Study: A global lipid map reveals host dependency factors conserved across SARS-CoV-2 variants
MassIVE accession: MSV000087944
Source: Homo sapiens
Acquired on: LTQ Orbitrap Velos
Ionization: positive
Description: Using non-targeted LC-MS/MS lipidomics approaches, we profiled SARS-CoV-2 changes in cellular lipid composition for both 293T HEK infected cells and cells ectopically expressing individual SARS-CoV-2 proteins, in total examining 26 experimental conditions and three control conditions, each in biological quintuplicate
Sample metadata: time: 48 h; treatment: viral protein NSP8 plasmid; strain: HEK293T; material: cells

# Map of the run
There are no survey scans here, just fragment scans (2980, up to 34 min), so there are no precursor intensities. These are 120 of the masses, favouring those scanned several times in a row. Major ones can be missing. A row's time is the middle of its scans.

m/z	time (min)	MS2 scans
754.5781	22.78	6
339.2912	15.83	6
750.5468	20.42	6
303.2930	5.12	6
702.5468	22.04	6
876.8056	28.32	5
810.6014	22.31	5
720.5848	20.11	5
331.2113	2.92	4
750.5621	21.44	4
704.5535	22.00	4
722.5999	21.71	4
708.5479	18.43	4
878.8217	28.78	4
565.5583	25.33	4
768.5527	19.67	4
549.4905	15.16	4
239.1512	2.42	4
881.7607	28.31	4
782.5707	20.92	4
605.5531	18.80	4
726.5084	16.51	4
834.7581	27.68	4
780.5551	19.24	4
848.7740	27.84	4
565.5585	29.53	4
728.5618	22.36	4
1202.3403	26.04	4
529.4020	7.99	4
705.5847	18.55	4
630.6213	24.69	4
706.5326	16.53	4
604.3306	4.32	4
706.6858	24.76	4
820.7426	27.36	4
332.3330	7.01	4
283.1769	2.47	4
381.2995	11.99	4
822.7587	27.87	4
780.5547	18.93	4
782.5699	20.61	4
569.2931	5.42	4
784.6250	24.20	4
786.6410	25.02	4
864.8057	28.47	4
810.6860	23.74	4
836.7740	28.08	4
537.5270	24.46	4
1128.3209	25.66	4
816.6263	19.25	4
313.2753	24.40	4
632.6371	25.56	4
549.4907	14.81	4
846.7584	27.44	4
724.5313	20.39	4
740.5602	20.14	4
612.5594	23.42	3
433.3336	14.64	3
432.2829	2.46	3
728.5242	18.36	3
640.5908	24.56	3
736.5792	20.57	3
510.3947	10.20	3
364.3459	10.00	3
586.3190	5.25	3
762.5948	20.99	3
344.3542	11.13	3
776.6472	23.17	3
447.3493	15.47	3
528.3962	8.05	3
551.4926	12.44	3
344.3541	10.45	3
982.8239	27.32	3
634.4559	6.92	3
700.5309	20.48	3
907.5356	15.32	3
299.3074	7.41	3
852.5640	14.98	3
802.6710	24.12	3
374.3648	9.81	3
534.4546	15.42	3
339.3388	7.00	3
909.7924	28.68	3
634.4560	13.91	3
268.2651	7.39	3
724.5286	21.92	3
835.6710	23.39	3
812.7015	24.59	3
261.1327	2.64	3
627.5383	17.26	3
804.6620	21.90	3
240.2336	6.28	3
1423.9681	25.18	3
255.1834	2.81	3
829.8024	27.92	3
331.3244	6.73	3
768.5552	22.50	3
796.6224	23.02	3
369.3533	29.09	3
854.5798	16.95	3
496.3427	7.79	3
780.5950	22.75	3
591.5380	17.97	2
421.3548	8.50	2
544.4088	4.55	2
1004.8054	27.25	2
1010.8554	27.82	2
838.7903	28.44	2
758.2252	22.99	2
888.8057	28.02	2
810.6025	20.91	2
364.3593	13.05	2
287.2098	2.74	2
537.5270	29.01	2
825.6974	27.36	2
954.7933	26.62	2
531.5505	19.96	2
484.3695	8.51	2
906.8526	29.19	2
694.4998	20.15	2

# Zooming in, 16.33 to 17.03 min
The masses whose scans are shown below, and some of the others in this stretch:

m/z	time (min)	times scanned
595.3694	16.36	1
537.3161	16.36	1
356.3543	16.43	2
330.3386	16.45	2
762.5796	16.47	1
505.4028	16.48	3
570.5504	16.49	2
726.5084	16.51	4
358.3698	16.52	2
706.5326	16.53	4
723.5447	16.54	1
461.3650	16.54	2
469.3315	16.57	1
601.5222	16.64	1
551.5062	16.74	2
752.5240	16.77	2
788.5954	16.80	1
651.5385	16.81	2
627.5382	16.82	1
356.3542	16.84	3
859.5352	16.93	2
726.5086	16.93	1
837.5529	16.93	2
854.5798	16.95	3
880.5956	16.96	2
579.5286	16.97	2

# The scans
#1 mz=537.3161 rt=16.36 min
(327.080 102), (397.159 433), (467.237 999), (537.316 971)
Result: Best ion formula, uncertain: C33H46O4P+. Confidence 0.81. Class: Organic phosphoric acids and derivatives.
Chance of each structure for C33H45O4P [M+H]+: tris[4-(2-methylbutan-2-yl)phenyl] phosphate, CCC(C)(C)c1ccc(OP(=O)(Oc2ccc(C(C)(C)CC)cc2)Oc2ccc(C(C)(C)CC)cc2)cc1: 36% | tris[2-(2-methylbutan-2-yl)phenyl] phosphate, CCC(C)(C)c1ccccc1OP(=O)(Oc1ccccc1C(C)(C)CC)Oc1ccccc1C(C)(C)CC: 10% | tris(2-pentylphenyl) phosphate, CCCCCc1ccccc1OP(=O)(Oc1ccccc1CCCCC)Oc1ccccc1CCCCC: 4% | tris(4-pentylphenyl) phosphate, CCCCCc1ccc(OP(=O)(Oc2ccc(CCCCC)cc2)Oc2ccc(CCCCC)cc2)cc1: 4% | other: 46%
Peak formulas, by exact mass: 327.080 C18H16O4P+ | 397.159 C23H26O4P+ | 467.237 C28H36O4P+ loss of C5H10 | 537.316 C33H46O4P+ precursor

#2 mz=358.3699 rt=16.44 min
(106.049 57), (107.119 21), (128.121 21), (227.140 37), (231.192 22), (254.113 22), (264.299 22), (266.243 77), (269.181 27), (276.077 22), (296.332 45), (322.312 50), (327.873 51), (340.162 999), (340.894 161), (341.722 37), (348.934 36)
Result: Best ion formula, uncertain: C22H48NO2+.

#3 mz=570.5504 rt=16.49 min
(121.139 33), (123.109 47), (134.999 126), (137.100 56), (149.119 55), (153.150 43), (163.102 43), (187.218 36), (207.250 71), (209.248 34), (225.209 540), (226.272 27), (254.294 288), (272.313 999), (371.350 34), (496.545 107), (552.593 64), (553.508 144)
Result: Best ion formula, uncertain: C35H72NO4+. This scan alone may not settle the call. Some main peaks are unassigned, so the spectrum may be mixed.

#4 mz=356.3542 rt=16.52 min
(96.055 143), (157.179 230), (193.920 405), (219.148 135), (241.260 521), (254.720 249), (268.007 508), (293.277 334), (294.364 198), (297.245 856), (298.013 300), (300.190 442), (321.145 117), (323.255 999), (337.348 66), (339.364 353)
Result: Composition C22H46NO2+; not identified further. Some main peaks are unassigned, so the spectrum may be mixed.

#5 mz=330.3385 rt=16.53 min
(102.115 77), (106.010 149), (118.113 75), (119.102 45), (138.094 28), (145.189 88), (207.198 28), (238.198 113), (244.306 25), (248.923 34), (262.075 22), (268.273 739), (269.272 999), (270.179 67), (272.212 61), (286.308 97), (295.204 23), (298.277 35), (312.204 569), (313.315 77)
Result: Composition C20H44NO2+; not identified further. Some main peaks are unassigned, so the spectrum may be mixed.

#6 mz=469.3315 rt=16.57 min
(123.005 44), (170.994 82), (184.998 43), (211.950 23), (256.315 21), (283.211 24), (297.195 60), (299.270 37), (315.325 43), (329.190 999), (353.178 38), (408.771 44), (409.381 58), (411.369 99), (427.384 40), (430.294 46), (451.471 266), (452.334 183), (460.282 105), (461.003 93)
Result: Best ion formula, uncertain: C28H46NaO4+. This scan alone may not settle the call. Some main peaks are unassigned, so the spectrum may be mixed.

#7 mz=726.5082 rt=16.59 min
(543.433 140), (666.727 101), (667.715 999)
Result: Best ion formula, uncertain: C38H74NNaO8P+. Some main peaks are unassigned, so the spectrum may be mixed.

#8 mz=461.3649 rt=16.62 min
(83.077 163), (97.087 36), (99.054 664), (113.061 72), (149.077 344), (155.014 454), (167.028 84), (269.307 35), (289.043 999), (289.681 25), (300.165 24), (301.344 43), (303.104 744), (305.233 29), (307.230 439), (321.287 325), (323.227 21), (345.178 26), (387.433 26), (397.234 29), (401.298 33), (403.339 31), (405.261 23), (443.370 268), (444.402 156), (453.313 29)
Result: Composition C29H49O4+; not identified further. This scan alone may not settle the call. Some main peaks are unassigned, so the spectrum may be mixed.

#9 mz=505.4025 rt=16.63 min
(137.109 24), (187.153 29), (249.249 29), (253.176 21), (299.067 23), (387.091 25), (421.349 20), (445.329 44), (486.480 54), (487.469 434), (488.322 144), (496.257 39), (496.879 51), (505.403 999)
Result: Best ion formula, uncertain: C30H53N2O4+. This scan alone may not settle the call.

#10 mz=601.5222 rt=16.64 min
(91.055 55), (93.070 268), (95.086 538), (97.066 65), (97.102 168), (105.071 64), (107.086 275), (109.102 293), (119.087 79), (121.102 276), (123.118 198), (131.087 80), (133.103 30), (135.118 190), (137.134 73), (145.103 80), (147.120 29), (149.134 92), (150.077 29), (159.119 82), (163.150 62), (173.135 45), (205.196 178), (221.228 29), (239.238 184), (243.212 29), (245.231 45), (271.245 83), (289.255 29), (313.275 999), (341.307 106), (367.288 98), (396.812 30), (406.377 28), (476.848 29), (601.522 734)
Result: Best ion formula, uncertain: C39H69O4+.
Peak formulas, by exact mass: 91.055 C7H7+ | 93.070 C7H9+ | 95.086 C7H11+ | 97.066 C6H9O+ | 97.102 C7H13+ | 105.071 C8H9+ | 107.086 C8H11+ | 109.102 C8H13+ | 119.087 C9H11+ | 121.102 C9H13+ | 123.118 C9H15+ | 131.087 C10H11+ | 135.118 C10H15+ | 137.134 C10H17+ | 145.103 C11H13+ | 149.134 C11H17+ | 159.119 C12H15+ | 163.150 C12H19+ | 205.196 C15H25+ | 239.238 C16H31O+ | 313.275 C19H37O3+ | 341.307 C21H41O3+ | 601.522 C39H69O4+ precursor

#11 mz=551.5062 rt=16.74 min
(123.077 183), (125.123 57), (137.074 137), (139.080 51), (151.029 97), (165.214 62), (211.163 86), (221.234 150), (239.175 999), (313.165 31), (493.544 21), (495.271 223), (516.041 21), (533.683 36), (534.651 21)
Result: Composition C35H67O4+; not identified further. This scan alone may not settle the call.

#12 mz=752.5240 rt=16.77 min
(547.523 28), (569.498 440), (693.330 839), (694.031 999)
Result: Composition C40H76NNaO8P+; not identified further. This scan alone may not settle the call. Some main peaks are unassigned, so the spectrum may be mixed.

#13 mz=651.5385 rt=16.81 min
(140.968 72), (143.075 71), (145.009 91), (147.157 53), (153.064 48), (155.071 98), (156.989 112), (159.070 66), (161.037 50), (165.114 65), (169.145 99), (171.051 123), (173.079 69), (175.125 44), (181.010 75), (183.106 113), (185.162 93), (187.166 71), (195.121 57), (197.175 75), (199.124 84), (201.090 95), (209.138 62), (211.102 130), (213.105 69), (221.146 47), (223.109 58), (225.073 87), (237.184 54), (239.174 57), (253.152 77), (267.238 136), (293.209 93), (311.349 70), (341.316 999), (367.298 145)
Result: Best ion formula, uncertain: C43H71O4+. This scan alone may not settle the call. Some main peaks are unassigned, so the spectrum may be mixed.

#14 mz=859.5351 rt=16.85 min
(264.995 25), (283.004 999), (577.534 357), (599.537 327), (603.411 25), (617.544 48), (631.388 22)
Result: Best ion formula, uncertain: C43H81NaO13P+. This scan alone may not settle the call.

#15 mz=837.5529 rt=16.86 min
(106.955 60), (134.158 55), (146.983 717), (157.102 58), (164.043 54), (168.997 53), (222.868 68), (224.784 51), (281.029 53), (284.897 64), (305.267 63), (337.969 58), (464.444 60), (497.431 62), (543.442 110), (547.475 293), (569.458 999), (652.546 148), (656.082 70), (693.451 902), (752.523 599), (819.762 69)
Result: A weak lead: PI 34:1, C43H81O13P, [M+H]+. Another ion of the same compound would help confirm this. Confidence 0.66.
Peak formulas, by exact mass: 157.102 C12H13+ | 281.029 C5H14O11P+ | 547.475 C35H63O4+ | 569.458 C30H66O7P+

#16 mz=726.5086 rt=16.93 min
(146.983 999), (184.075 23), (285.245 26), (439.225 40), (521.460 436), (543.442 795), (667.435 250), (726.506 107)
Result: C38H74NNaO8P+; most likely C38H74NO8P as [M+Na]+. No structure assigned. Confidence 0.87.
Peak formulas, by exact mass: 146.983 C2H5NaO4P+ | 439.225 C21H37NaO6P+ | 521.460 C33H61O4+ | 667.435 C35H65NaO8P+ loss of C3H9N | 726.506 C38H74NNaO8P+ precursor

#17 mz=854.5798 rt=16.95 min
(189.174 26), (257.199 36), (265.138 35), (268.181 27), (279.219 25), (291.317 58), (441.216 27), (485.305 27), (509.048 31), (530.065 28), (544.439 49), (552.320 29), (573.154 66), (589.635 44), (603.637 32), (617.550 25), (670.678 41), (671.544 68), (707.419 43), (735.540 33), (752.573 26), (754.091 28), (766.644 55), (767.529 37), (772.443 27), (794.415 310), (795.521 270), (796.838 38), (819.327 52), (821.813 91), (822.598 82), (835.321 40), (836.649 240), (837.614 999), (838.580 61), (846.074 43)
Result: Best ion formula, uncertain: C43H85NO13P+. This scan alone may not settle the call.

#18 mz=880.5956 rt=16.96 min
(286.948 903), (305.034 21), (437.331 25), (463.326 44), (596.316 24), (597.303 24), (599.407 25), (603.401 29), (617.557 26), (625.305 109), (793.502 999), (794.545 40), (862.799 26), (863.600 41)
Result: Best ion formula, uncertain: C45H87NO13P+. This scan alone may not settle the call.

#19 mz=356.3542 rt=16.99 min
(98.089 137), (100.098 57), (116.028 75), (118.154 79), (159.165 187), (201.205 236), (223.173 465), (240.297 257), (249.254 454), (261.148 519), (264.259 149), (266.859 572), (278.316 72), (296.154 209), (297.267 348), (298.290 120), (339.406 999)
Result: Composition C22H46NO2+; not identified further.

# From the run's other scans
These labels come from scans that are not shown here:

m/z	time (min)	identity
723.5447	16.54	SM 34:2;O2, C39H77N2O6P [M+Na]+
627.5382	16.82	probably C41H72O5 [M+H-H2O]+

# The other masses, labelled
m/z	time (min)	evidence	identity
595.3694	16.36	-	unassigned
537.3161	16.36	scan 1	tentatively C33H46O4P+
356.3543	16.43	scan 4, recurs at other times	probably C22H46NO2+ (the spectrum may be mixed) (perhaps background, or a peak's tail)
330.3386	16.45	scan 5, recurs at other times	probably C20H44NO2+ (the spectrum may be mixed) (perhaps background, or a peak's tail)
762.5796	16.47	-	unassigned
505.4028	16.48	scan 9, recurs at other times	tentatively C30H53N2O4+ (perhaps background, or a peak's tail)
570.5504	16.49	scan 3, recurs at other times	tentatively C35H72NO4+ (the spectrum may be mixed) (perhaps background, or a peak's tail)
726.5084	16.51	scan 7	tentatively C38H74NNaO8P+ (the spectrum may be mixed)
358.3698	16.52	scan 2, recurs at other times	tentatively C22H48NO2+ (perhaps background, or a peak's tail)
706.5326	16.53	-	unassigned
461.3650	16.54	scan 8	probably C29H49O4+ (the spectrum may be mixed)
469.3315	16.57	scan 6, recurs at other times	tentatively C28H46NaO4+ (the spectrum may be mixed) (perhaps background, or a peak's tail)
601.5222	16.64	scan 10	tentatively C39H69O4+
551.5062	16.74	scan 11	probably C35H67O4+
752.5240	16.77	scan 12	probably C40H76NNaO8P+ (the spectrum may be mixed)
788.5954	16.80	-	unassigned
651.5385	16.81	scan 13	tentatively C43H71O4+ (the spectrum may be mixed)
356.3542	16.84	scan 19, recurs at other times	probably C22H46NO2+ (perhaps background, or a peak's tail)
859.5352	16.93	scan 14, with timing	probably [M+Na]+ of the molecule that gives 837.5529 (tentatively PI 34:1)
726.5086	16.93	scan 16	probably C38H74NO8P [M+Na]+
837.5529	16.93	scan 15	tentatively PI 34:1, C43H81O13P [M+H]+
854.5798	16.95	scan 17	tentatively C43H85NO13P+
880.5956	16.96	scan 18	tentatively C45H87NO13P+
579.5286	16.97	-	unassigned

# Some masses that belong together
- At 16.93 min, 2 masses probably come from one molecule, tentatively PI 34:1 (C43H81O13P): 837.5529 [M+H]+ and 859.5352 [M+Na]+.